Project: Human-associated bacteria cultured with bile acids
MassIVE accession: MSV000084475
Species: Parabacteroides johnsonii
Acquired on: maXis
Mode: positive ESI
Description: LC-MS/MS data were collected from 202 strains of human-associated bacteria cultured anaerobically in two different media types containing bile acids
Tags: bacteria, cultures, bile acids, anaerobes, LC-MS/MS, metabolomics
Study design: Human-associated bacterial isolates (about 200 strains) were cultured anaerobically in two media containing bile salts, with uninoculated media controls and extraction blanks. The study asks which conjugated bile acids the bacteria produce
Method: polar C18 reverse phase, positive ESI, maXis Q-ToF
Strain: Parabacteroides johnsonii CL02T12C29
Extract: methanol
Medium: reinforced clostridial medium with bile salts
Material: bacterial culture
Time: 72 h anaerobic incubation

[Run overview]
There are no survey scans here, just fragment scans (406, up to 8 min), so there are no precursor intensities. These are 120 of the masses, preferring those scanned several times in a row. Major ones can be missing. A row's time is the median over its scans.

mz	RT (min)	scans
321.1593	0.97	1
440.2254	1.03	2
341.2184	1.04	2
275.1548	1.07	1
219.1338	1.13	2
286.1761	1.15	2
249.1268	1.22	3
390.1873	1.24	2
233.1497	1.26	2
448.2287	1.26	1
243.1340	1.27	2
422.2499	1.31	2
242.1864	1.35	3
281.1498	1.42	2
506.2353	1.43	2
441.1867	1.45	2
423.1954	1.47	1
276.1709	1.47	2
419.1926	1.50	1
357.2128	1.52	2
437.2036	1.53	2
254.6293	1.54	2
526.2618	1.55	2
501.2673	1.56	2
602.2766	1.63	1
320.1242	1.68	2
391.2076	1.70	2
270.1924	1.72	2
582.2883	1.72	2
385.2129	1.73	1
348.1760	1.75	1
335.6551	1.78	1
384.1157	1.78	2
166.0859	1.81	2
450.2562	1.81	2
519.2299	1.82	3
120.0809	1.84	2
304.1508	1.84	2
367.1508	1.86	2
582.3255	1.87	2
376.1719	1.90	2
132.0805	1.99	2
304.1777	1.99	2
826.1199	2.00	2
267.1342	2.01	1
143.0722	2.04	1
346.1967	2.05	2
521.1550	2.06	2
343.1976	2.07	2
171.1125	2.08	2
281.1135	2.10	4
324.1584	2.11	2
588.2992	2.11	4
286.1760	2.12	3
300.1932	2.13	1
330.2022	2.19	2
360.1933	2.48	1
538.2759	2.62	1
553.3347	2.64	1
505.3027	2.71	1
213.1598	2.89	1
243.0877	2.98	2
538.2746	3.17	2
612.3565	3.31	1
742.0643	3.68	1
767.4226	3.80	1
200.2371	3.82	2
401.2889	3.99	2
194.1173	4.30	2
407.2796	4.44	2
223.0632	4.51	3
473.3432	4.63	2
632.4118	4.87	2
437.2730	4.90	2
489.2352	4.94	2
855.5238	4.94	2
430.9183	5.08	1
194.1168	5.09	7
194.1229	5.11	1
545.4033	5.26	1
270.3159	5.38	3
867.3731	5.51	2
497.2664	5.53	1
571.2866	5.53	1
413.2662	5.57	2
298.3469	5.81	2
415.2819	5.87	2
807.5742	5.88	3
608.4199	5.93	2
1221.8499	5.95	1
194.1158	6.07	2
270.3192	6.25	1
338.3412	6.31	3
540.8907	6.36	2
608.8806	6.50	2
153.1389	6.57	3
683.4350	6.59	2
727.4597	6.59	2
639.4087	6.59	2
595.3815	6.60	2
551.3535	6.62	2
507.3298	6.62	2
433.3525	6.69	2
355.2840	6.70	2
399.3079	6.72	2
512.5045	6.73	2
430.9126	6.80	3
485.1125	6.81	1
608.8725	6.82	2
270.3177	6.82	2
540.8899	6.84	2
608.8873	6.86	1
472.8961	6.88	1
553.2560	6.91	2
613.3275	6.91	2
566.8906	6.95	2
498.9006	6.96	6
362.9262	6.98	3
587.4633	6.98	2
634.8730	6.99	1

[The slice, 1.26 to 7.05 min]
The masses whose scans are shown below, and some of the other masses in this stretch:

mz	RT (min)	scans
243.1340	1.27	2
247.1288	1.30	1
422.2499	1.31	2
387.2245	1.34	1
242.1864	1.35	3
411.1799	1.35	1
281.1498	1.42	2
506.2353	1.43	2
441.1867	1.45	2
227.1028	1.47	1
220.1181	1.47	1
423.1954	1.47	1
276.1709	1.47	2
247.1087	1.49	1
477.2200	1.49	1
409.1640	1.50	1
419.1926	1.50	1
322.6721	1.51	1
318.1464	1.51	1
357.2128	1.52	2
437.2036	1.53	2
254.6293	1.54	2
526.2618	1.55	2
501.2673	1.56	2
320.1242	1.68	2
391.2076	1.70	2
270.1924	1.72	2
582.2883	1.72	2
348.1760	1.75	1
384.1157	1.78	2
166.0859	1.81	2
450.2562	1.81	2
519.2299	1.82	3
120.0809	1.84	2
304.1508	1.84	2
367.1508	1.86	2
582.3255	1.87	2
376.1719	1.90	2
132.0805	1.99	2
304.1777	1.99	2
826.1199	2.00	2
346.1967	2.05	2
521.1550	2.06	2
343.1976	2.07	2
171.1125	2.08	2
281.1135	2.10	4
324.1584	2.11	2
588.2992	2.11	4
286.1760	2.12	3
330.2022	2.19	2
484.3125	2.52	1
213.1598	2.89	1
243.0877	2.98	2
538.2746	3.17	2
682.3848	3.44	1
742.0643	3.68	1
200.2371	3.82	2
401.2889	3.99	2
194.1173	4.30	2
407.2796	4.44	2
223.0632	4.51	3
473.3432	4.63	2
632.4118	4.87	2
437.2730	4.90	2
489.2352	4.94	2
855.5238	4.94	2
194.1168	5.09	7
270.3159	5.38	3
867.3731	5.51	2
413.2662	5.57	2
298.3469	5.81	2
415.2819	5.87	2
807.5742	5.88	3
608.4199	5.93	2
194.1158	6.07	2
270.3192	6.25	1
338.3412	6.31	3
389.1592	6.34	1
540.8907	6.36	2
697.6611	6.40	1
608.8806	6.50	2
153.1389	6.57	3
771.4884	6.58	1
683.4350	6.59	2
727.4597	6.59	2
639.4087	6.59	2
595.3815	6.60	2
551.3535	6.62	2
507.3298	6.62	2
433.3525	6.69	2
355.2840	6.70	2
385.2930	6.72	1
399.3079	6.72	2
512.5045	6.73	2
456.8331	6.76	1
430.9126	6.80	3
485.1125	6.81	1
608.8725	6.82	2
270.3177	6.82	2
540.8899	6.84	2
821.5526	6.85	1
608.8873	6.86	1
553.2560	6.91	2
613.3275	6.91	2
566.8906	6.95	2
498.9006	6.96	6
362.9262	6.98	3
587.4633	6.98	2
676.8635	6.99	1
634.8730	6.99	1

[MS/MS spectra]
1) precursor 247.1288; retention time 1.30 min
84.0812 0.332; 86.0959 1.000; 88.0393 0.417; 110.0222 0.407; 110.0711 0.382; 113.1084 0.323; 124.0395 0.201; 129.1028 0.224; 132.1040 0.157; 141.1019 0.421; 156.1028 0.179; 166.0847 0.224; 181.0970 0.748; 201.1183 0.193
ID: Composition C10H19N2O5+; not identified further. Likely class: Carboxylic acids and derivatives. Possibly formed in the source.
Peak formulas, by exact mass: 181.0970: C9H13N2O2+; 156.1028: C8H14NO2+ (loss of C2H5NO3); 141.1019: C7H13N2O+ (loss of C3H6O4); 129.1028: C6H13N2O+ (loss of C4H6O4); 124.0395: C6H6NO2+; 88.0393: C3H6NO2+ (loss of C7H13NO3); 86.0959: C5H12N+ (loss of C5H7NO5); 84.0812: C5H10N+ (loss of C5H9NO5)

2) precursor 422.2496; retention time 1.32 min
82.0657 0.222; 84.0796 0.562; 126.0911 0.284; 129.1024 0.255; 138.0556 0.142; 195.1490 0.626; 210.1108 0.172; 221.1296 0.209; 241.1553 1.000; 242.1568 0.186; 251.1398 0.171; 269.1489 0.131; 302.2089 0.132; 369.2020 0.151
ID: Ion C18H36N3O8+, likely [M+H]+ of C18H35N3O8; structure open. Likely class: Carboxylic acids and derivatives. This scan alone may not settle the call.
Peak formulas, by exact mass: 369.2020: C18H29N2O6+ (loss of 2 H2O + NH3); 241.1553: C12H21N2O3+ (loss of C6H15NO5); 221.1296: C12H17N2O2+; 195.1490: C11H19N2O+; 138.0556: C7H8NO2+; 129.1024: C6H13N2O+; 126.0911: C7H12NO+; 82.0657: C5H8N+

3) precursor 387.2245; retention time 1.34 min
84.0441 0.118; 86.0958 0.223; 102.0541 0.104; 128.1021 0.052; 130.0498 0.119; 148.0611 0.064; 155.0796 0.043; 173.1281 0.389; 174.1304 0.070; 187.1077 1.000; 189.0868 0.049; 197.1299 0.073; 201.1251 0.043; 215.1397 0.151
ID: Ion formula probably C17H31N4O6+.
Peak formulas, by exact mass: 215.1397: C10H19N2O3+ (loss of C7H12N2O3); 189.0868: C7H13N2O4+ (loss of C10H18N2O2); 187.1077: C8H15N2O3+; 173.1281: C8H17N2O2+; 148.0611: C5H10NO4+; 130.0498: C5H8NO3+; 102.0541: C4H8NO2+; 86.0958: C5H12N+; 84.0441: C4H6NO+

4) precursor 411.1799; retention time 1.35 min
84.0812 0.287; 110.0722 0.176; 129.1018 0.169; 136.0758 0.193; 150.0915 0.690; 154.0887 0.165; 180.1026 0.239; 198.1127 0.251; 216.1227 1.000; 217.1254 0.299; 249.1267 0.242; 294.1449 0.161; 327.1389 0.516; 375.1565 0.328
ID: Ion C16H31N2O8S+, likely [M+H]+ of C16H30N2O8S; structure open.
Peak formulas, by exact mass: 375.1565: C16H27N2O6S+ (loss of 2 H2O); 327.1389: C15H23N2O4S+; 249.1267: C10H21N2O3S+ (loss of C6H10O5); 216.1227: C10H18NO4+ (loss of C6H13NO4S); 198.1127: C10H16NO3+; 180.1026: C10H14NO2+; 150.0915: C9H12NO+; 136.0758: C8H10NO+; 129.1018: C6H13N2O+; 84.0812: C5H10N+
Possible structures for C16H30N2O8S [M+H]+ (probability): CSCCC(NC(=O)C(NCC(=O)C(O)C(O)C(O)CO)C(C)C)C(=O)O (in silico) (0.09); CSCCC(NC(=O)C(NCC1(O)OCC(O)C(O)C1O)C(C)C)C(=O)O (in silico) (0.04); something else (0.87)

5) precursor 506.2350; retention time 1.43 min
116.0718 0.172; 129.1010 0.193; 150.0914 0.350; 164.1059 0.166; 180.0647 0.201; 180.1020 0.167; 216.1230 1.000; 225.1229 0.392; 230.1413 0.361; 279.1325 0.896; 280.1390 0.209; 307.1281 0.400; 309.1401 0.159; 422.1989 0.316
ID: Ion C21H36N3O11+, likely [M+H]+ of C21H35N3O11; structure open.
Peak formulas, by exact mass: 280.1390: C11H22NO7+; 279.1325: C14H19N2O4+; 230.1413: C14H18N2O+•; 225.1229: C11H17N2O3+; 216.1230: C10H18NO4+; 180.1020: C10H14NO2+; 180.0647: C9H10NO3+; 150.0914: C9H12NO+
Possible structures for C21H35N3O11 [M+H]+ (probability): CC(C)C(NCC(=O)C(O)C(O)C(O)CO)C(=O)NC(CCC(=O)O)C(=O)N1CCCC1C(=O)O (in silico) (0.13); something else (0.87)

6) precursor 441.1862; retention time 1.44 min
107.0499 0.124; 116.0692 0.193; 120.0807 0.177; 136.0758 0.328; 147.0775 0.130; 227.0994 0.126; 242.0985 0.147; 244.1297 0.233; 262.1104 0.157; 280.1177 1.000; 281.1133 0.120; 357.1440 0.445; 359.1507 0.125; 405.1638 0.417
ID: Ion formula probably C20H29N2O9+.
Peak formulas, by exact mass: 405.1638: C20H25N2O7+ (loss of 2 H2O); 357.1440: C19H21N2O5+; 281.1133: C13H17N2O5+ (loss of C7H12O4); 280.1177: C14H18NO5+ (loss of C6H11NO4); 262.1104: C17H14N2O+•; 136.0758: C8H10NO+; 120.0807: C8H10N+; 107.0499: C7H7O+
Possible structures for C20H28N2O9 [M+H]+ (probability): O=C(CNC(Cc1ccc(O)cc1)C(=O)N1CCCC1C(=O)O)C(O)C(O)C(O)CO (in silico) (0.08); O=C(O)C1CCCN1C(=O)C(Cc1ccc(O)cc1)NCC1(O)OC(CO)C(O)C1O (in silico) (0.04); something else (0.88)

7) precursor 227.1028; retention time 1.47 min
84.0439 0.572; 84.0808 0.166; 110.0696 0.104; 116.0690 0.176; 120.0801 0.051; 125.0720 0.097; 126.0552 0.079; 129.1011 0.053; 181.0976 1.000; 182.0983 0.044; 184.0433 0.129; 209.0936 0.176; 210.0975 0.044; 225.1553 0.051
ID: Composition C10H15N2O4+; not identified further. This scan alone may not settle the call.
Peak formulas, by exact mass: 181.0976: C9H13N2O2+ (loss of CH2O2); 126.0552: C6H8NO2+ (loss of C4H7NO2); 120.0801: C8H10N+ (loss of C2H5NO4); 84.0808: C5H10N+ (loss of C5H5NO4); 84.0439: C4H6NO+ (loss of C6H9NO3)

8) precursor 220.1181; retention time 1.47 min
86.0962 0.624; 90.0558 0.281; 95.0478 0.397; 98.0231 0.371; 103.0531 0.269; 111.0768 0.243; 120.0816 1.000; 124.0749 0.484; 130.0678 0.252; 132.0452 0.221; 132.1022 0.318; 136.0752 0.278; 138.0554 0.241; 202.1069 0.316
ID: Tentatively pantothenic acid, CC(C)(CO)C(O)C(=O)NCCC(=O)O (C9H17NO5, [M+H]+).
Peak formulas, by exact mass: 202.1069: C9H16NO4+ (loss of H2O); 138.0554: C7H8NO2+; 136.0752: C8H10NO+; 132.1022: C6H14NO2+ (loss of C3H4O3); 132.0452: C8H6NO+; 124.0749: C7H10NO+; 120.0816: C8H10N+; 98.0231: C4H4NO2+; 90.0558: C3H8NO2+ (loss of C6H10O3); 86.0962: C5H12N+ (loss of C4H6O5)
Possible structures for C9H17NO5 [M+H]+ (probability): pantothenic acid, CC(C)(CO)C(O)C(=O)NCCC(=O)O (0.56); Hyacinthacine c2, OCC1CC(O)C2C(O)C(O)C(CO)N12 (0.07); CC(=O)NC1C(C)OC(CO)C(O)C1O (0.07); something else (0.30)

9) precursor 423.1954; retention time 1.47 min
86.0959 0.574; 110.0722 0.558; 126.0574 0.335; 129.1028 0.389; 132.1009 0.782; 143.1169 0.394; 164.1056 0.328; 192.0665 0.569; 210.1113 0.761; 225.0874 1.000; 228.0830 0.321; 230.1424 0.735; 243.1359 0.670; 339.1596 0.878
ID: Ion formula probably C17H31N2O10+. This scan alone may not settle the call.
Peak formulas, by exact mass: 230.1424: C14H18N2O+•; 225.0874: C10H13N2O4+; 210.1113: C11H16NO3+; 192.0665: C10H10NO3+; 143.1169: C7H15N2O+; 132.1009: C6H14NO2+; 129.1028: C6H13N2O+; 86.0959: C5H12N+

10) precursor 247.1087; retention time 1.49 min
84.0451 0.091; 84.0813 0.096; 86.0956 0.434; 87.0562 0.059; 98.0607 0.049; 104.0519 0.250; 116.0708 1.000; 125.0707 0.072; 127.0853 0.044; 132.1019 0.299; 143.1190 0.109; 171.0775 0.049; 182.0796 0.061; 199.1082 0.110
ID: Ion formula probably C13H15N2O3+. This scan alone may not settle the call.

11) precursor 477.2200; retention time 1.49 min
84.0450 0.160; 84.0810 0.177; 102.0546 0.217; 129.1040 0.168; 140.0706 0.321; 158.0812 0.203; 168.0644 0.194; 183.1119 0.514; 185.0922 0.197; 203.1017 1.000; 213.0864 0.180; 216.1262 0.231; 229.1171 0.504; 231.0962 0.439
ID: Likely magnesium adduct ion: MgC15H39N3O10S+.

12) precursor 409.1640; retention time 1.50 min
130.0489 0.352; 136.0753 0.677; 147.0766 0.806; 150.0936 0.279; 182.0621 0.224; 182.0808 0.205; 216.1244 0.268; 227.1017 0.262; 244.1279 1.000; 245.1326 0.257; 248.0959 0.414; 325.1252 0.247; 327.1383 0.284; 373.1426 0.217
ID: Precursor loses 2 H2O to 373.1426. Fragments with one fitting formula: 130.0489 C5H8NO3+.

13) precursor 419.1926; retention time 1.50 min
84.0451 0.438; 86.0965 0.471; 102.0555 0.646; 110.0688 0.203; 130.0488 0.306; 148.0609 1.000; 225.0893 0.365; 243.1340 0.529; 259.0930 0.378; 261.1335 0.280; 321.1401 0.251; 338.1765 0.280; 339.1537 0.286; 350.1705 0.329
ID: Fragments with one fitting formula: 102.0555 C4H8NO2+, 86.0965 C5H12N+, 84.0451 C4H6NO+. Commonly read as 86.0965 (leucine or isoleucine immonium), 84.0451 (glutamate or glutamine fragment), though other structures fit.

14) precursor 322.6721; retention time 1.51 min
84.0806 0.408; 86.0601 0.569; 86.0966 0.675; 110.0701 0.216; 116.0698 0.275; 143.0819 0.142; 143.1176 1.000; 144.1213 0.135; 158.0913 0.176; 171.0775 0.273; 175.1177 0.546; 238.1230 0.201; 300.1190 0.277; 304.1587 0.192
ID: Fragments with one fitting formula: 116.0698 C5H10NO2+, 86.0966 C5H12N+, 86.0601 C4H8NO+, 84.0806 C5H10N+. Commonly read as 86.0966 (leucine or isoleucine immonium), 84.0806 (lysine or pipecolate immonium), though other structures fit.

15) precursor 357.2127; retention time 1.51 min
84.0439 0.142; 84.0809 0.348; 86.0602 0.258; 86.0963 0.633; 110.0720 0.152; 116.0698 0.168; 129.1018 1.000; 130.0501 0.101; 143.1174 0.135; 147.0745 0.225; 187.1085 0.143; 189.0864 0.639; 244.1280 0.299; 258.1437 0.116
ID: [M+H]+ of C16H28N4O5; a weak lead is Ile-Pro-Gln, CCC(C)C(N)C(=O)N1CCCC1C(=O)NC(CCC(N)=O)C(=O)O or something close to it. This scan alone may not settle the call.
Peak formulas, by exact mass: 258.1437: C11H20N3O4+ (loss of C5H9NO); 244.1280: C10H18N3O4+ (loss of C6H11NO); 189.0864: C7H13N2O4+ (loss of C9H16N2O); 187.1085: C8H15N2O3+ (loss of C8H14N2O2); 143.1174: C7H15N2O+; 130.0501: C5H8NO3+; 129.1018: C6H13N2O+; 116.0698: C5H10NO2+; 110.0720: C5H8N3+; 86.0963: C5H12N+; 86.0602: C4H8NO+; 84.0809: C5H10N+; 84.0439: C4H6NO+
Possible structures for C16H28N4O5 [M+H]+ (probability): Ile-Pro-Gln, CCC(C)C(N)C(=O)N1CCCC1C(=O)NC(CCC(N)=O)C(=O)O (0.31); Leu-Pro-Gln, CC(C)CC(N)C(=O)N1CCCC1C(=O)NC(CCC(N)=O)C(=O)O (0.16); something else (0.53)

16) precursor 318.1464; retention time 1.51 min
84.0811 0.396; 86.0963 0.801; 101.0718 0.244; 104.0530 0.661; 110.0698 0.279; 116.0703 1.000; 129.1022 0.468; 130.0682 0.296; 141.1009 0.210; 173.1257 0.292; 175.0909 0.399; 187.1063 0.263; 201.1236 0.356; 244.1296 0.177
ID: Ion C13H24N3O4S+, likely [M+H]+ of C13H23N3O4S; structure open. This scan alone may not settle the call.
Peak formulas, by exact mass: 244.1296: C10H18N3O4+ (loss of C3H6S); 201.1236: C9H17N2O3+ (loss of C4H7NOS); 175.0909: C7H15N2OS+ (loss of C6H9NO3); 130.0682: C6H12NS+ (loss of C7H12N2O4); 129.1022: C6H13N2O+ (loss of C7H11NO3S); 116.0703: C5H10NO2+; 104.0530: C4H10NS+; 101.0718: C4H9N2O+; 86.0963: C5H12N+; 84.0811: C5H10N+
Possible structures for C13H23N3O4S [M+H]+ (probability): Met-Ala-Pro, CSCCC(N)C(=O)NC(C)C(=O)N1CCCC1C(=O)O (0.45); something else (0.55)

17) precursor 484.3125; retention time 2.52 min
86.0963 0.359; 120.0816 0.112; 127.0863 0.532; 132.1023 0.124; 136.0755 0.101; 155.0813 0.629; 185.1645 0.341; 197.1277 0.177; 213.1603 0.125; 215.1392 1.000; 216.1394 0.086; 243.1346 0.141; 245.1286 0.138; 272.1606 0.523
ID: Ion C23H42N5O6+, likely [M+H]+ of C23H41N5O6; structure open. Likely class: Polypeptides.
Peak formulas, by exact mass: 272.1606: C12H22N3O4+; 245.1286: C14H17N2O2+; 243.1346: C11H19N2O4+; 216.1394: C14H18NO+; 215.1392: C10H19N2O3+; 213.1603: C11H21N2O2+; 197.1277: C10H17N2O2+; 185.1645: C10H21N2O+; 155.0813: C7H11N2O2+; 136.0755: C8H10NO+; 132.1023: C6H14NO2+; 127.0863: C6H11N2O+; 120.0816: C8H10N+; 86.0963: C5H12N+
Possible structures for C23H41N5O6 [M+H]+ (probability): CC(C)CC(NC(=O)C(N)C(C)C)C(=O)NCC(=O)N1CCCC1C(=O)NC(C(=O)O)C(C)C (0.19); CCC(C)C(NC(=O)C(N)C(C)C)C(=O)NCC(=O)N1CCCC1C(=O)NC(C(=O)O)C(C)C (in silico) (0.04); CCC(C)C(N)C(=O)NC(C(=O)NCC(=O)N1CCCC1C(=O)NC(C(=O)O)C(C)C)C(C)C (in silico) (0.03); something else (0.74)

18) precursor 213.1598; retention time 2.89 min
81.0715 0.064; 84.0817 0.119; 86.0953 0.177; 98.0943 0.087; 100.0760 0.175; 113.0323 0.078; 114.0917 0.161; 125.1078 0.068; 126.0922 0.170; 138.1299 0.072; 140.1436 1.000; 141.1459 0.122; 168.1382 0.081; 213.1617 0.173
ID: Composition C11H21N2O2+; not identified further.
Peak formulas, by exact mass: 213.1617: C11H21N2O2+ precursor; 168.1382: C10H18NO+ (loss of CH3NO); 140.1436: C9H18N+ (loss of C2H3NO2); 126.0922: C7H12NO+ (loss of C4H9NO); 125.1078: C7H13N2+ (loss of C4H8O2); 114.0917: C6H12NO+ (loss of C5H9NO); 100.0760: C5H10NO+ (loss of C6H11NO); 84.0817: C5H10N+ (loss of C6H11NO2)
Possible structures for C11H20N2O2 [M+H]+ (probability): 3-[(2S)-butan-2-yl]-6-propan-2-ylpiperazine-2,5-dione, CCC(C)C1NC(=O)C(C(C)C)NC1=O (0.15); something else (0.85)

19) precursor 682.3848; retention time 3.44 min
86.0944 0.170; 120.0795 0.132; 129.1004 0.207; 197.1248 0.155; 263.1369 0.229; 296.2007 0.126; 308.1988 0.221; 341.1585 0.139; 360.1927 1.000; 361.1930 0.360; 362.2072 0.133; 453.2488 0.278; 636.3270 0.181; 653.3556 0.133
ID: Best formula C40H46F3N7 as [M+H]+; not identified further.
Peak formulas, by exact mass: 653.3556: C39H44F3N6+ (loss of CH3N); 636.3270: C39H41F3N5+ (loss of CH6N2); 453.2488: C28H32F3N2+; 341.1585: C19H19F2N4+; 308.1988: C14H23FN7+; 296.2007: C13H23FN7+; 263.1369: C15H17F2N2+; 197.1248: C8H16F3N2+

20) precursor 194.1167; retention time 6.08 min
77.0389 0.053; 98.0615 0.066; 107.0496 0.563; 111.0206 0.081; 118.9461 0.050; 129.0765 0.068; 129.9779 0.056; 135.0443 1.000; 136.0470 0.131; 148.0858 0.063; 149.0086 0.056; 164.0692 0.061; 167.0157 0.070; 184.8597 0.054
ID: Composition C11H16NO2+; not identified further. This scan alone may not settle the call.
Peak formulas, by exact mass: 135.0443: C8H7O2+ (loss of C3H9N); 107.0496: C7H7O+ (loss of C4H9NO); 77.0389: C6H5+ (loss of C5H11NO2)

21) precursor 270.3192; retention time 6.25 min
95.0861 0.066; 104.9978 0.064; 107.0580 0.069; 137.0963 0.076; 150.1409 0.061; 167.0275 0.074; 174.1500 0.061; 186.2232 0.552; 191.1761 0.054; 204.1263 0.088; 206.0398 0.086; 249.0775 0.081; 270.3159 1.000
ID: Not annotated.

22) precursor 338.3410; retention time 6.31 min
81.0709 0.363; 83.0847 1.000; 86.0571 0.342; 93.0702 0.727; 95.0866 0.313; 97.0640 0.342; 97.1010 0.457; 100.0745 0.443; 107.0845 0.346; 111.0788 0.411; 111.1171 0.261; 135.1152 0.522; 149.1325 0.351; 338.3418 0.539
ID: Composition C22H44NO+; not identified further. This scan alone may not settle the call.

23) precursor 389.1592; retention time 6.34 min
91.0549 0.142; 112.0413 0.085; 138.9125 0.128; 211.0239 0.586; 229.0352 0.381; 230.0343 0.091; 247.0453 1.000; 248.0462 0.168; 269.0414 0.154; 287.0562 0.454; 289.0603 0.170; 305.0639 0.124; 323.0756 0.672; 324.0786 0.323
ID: Fragments with one fitting formula: 91.0549 C7H7+.

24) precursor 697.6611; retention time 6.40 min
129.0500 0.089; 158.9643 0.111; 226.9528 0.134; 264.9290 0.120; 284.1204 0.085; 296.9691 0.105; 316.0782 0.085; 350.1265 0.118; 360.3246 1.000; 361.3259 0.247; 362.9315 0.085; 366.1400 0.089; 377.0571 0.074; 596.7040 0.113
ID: Ion formula probably C44H86N2NaO2+. This scan alone may not settle the call.

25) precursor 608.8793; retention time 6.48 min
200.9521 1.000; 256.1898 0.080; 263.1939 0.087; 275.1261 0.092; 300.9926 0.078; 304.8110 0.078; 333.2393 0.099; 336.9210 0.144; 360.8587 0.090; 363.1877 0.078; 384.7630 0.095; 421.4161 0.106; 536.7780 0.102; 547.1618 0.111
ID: Likely inorganic or metal-containing ion. This scan alone may not settle the call.

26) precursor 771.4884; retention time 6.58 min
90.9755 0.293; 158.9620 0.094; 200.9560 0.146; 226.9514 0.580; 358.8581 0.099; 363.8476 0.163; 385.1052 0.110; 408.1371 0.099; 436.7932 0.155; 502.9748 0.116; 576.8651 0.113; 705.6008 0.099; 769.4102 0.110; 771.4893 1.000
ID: Ion formula probably C40H72N2O10P+. This scan alone may not settle the call. Some main peaks are unassigned, so the spectrum may be mixed.

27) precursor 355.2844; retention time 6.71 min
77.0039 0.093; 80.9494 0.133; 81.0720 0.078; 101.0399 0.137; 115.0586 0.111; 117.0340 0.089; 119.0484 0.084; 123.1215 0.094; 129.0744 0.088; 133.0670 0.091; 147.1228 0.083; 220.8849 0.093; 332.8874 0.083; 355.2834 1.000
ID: Ion formula probably C21H39O4+. This scan alone may not settle the call.

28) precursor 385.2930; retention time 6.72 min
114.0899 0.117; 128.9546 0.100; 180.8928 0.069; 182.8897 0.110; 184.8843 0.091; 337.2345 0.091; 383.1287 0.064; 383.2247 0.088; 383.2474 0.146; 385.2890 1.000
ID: Likely siloxane background ion. This scan alone may not settle the call.

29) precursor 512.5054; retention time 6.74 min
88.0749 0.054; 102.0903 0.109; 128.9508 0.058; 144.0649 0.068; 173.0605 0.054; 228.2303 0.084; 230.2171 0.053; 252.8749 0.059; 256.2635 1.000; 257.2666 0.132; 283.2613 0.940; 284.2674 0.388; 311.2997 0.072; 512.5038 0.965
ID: Composition C32H66NO3+; not identified further. This scan alone may not settle the call.

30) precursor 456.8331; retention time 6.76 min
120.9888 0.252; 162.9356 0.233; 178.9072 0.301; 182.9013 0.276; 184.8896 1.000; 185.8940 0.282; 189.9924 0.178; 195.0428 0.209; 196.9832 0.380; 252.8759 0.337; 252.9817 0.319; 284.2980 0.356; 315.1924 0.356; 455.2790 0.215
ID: Likely inorganic or metal-containing ion.

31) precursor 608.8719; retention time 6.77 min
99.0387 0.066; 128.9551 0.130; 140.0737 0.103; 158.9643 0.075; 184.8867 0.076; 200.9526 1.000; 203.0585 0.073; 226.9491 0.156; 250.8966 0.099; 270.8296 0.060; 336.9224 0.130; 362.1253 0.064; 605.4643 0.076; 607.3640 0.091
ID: Likely inorganic or metal-containing ion.

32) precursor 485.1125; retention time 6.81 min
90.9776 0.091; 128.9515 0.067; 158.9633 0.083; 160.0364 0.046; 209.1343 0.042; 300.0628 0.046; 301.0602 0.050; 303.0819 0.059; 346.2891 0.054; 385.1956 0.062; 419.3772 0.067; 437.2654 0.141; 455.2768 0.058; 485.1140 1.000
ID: Ion formula probably C23H21F3N2NaO3S+. This ion alone may not settle the call.

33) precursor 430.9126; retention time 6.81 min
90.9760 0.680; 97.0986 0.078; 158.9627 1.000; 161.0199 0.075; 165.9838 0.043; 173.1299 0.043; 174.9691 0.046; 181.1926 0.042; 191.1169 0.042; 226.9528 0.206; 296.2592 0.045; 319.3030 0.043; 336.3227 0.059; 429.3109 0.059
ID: Likely salt cluster ion.

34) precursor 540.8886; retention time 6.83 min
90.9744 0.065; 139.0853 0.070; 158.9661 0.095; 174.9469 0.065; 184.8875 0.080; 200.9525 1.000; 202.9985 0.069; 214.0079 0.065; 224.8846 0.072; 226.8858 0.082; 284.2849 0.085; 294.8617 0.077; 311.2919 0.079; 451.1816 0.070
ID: Likely inorganic or metal-containing ion. This scan alone may not settle the call.

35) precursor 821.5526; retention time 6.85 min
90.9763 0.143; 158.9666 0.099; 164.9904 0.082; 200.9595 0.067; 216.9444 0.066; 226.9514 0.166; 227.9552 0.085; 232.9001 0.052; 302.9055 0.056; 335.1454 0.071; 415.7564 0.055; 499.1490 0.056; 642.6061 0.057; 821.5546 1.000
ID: Ion formula probably C48H78NaO9+. This ion alone may not settle the call.

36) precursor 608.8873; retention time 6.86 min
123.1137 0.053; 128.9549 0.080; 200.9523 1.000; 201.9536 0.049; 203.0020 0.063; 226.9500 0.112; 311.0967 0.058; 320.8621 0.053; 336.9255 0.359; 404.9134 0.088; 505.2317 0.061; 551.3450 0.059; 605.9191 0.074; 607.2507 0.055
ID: Likely inorganic or metal-containing ion. This scan alone may not settle the call.

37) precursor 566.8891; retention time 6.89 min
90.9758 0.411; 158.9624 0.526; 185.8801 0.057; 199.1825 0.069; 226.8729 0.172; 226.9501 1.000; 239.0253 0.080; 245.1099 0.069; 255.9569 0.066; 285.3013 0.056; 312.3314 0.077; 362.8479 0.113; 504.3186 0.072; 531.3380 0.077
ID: Likely salt cluster ion. This scan alone may not settle the call.

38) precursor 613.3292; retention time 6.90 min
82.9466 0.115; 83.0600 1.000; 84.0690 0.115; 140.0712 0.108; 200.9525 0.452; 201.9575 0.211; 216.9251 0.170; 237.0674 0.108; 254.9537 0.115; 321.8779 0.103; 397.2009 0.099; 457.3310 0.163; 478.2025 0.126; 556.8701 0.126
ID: Ion formula probably C34H37N12+. This scan alone may not settle the call. Some main peaks are unassigned, so the spectrum may be mixed.

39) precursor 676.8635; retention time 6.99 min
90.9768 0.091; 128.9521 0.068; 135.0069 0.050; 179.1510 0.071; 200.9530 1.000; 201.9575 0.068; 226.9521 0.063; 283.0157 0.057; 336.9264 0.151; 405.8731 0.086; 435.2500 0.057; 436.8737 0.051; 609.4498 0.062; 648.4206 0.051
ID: Likely inorganic or metal-containing ion. This scan alone may not settle the call.

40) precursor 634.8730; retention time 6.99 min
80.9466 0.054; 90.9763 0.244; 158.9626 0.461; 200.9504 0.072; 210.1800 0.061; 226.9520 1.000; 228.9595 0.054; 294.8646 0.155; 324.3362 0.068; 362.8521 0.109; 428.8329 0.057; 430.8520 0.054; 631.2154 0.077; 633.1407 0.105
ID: Likely salt cluster ion.

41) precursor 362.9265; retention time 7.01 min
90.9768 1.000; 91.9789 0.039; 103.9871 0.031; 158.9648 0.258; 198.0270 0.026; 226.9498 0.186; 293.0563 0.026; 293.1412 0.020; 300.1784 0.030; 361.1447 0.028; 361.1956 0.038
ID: Likely salt cluster ion.

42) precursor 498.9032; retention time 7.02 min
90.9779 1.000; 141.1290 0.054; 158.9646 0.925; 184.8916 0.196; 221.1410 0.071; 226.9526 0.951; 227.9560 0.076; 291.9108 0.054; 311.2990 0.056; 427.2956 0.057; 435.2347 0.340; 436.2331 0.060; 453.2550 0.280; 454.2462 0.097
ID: Likely salt cluster ion.

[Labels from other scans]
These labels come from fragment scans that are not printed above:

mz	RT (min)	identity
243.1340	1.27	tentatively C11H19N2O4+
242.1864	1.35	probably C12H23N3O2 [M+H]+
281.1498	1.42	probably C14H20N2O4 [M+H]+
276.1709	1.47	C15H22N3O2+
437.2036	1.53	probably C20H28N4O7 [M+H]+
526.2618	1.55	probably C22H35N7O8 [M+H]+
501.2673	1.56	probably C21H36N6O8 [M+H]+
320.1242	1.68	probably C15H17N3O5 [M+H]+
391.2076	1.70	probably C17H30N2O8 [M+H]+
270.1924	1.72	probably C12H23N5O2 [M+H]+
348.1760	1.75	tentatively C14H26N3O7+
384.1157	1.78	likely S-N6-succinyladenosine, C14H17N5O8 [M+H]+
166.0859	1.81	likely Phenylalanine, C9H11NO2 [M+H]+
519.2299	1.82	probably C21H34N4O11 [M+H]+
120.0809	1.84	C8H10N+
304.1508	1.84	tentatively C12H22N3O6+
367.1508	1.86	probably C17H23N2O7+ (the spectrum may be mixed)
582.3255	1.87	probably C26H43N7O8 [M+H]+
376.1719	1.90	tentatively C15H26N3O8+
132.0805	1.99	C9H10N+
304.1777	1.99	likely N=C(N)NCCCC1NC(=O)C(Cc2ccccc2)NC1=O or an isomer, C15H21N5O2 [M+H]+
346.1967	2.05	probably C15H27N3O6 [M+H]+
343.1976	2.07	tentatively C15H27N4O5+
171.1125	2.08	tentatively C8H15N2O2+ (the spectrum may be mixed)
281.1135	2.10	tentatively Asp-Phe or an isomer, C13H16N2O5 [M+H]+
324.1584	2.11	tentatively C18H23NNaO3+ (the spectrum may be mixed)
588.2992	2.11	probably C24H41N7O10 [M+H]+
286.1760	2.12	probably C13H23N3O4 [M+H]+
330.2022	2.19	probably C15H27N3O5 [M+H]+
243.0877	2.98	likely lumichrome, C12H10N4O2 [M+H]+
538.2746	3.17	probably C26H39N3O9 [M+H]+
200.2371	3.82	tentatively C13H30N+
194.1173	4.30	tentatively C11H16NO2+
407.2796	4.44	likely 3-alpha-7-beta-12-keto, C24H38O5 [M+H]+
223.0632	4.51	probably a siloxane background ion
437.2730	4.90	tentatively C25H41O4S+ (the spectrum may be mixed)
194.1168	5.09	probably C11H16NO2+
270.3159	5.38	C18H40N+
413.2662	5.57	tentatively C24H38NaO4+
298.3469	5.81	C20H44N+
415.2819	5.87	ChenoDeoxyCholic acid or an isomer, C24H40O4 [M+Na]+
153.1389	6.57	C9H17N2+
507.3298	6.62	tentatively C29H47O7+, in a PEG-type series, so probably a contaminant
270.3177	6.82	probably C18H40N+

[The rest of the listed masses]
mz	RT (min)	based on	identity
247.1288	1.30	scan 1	C10H19N2O5+
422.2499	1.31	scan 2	probably C18H35N3O8 [M+H]+
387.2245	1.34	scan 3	tentatively C17H31N4O6+
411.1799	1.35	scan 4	probably C16H30N2O8S [M+H]+
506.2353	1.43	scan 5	probably C21H35N3O11 [M+H]+
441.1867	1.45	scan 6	tentatively C20H29N2O9+
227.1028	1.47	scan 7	probably C10H15N2O4+
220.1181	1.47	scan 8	tentatively pantothenic acid, C9H17NO5 [M+H]+
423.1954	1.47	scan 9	tentatively C17H31N2O10+
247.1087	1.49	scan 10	tentatively C13H15N2O3+
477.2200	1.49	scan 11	probably a magnesium adduct ion
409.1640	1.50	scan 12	unknown
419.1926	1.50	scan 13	unknown
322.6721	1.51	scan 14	unknown
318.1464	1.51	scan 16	probably C13H23N3O4S [M+H]+
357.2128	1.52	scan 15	tentatively Ile-Pro-Gln or an isomer, C16H28N4O5 [M+H]+
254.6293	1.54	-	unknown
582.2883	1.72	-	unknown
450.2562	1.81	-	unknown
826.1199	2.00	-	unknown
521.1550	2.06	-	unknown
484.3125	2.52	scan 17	probably C23H41N5O6 [M+H]+
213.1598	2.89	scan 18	C11H21N2O2+
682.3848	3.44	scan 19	probably C40H46F3N7 [M+H]+
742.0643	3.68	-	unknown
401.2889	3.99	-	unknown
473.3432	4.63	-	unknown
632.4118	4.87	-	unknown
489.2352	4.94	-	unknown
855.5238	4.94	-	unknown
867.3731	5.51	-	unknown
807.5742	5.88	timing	probably [2M+Na]+ of the molecule that gives 415.2819 (ChenoDeoxyCholic acid or an isomer)
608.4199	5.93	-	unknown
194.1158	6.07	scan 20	probably C11H16NO2+
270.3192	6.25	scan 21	unknown
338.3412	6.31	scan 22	probably C22H44NO+
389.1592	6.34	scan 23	unknown
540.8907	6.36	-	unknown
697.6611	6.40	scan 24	tentatively C44H86N2NaO2+
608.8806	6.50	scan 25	probably an inorganic or metal-containing ion
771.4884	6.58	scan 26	tentatively C40H72N2O10P+ (the spectrum may be mixed)
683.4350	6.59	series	likely a PEG-type polymer or detergent, in a series with steps of C2H4O
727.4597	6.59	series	likely a PEG-type polymer or detergent, in a series with steps of C2H4O
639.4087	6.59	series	likely a PEG-type polymer or detergent, in a series with steps of C2H4O
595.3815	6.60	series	likely a PEG-type polymer or detergent, in a series with steps of C2H4O
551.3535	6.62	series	likely a PEG-type polymer or detergent, in a series with steps of C2H4O
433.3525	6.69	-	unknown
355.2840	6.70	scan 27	tentatively C21H39O4+
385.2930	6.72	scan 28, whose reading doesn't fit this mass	unknown
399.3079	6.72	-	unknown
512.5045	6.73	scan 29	probably C32H66NO3+
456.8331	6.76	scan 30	probably an inorganic or metal-containing ion
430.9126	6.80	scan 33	probably a salt cluster ion
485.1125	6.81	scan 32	tentatively C23H21F3N2NaO3S+
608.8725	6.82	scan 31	probably an inorganic or metal-containing ion
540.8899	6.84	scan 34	probably an inorganic or metal-containing ion
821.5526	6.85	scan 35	tentatively C48H78NaO9+
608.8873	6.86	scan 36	probably an inorganic or metal-containing ion
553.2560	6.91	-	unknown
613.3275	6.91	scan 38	tentatively C34H37N12+ (the spectrum may be mixed)
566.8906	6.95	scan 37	probably a salt cluster ion
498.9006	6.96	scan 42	probably a salt cluster ion
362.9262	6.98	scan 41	probably a salt cluster ion
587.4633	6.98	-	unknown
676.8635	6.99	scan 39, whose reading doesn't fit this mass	unknown
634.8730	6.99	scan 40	probably a salt cluster ion

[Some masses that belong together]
- At 5.87 min, 2 masses probably come from one molecule, ChenoDeoxyCholic acid or an isomer (C24H40O4): 415.2819 [M+Na]+ and 807.5742 [2M+Na]+.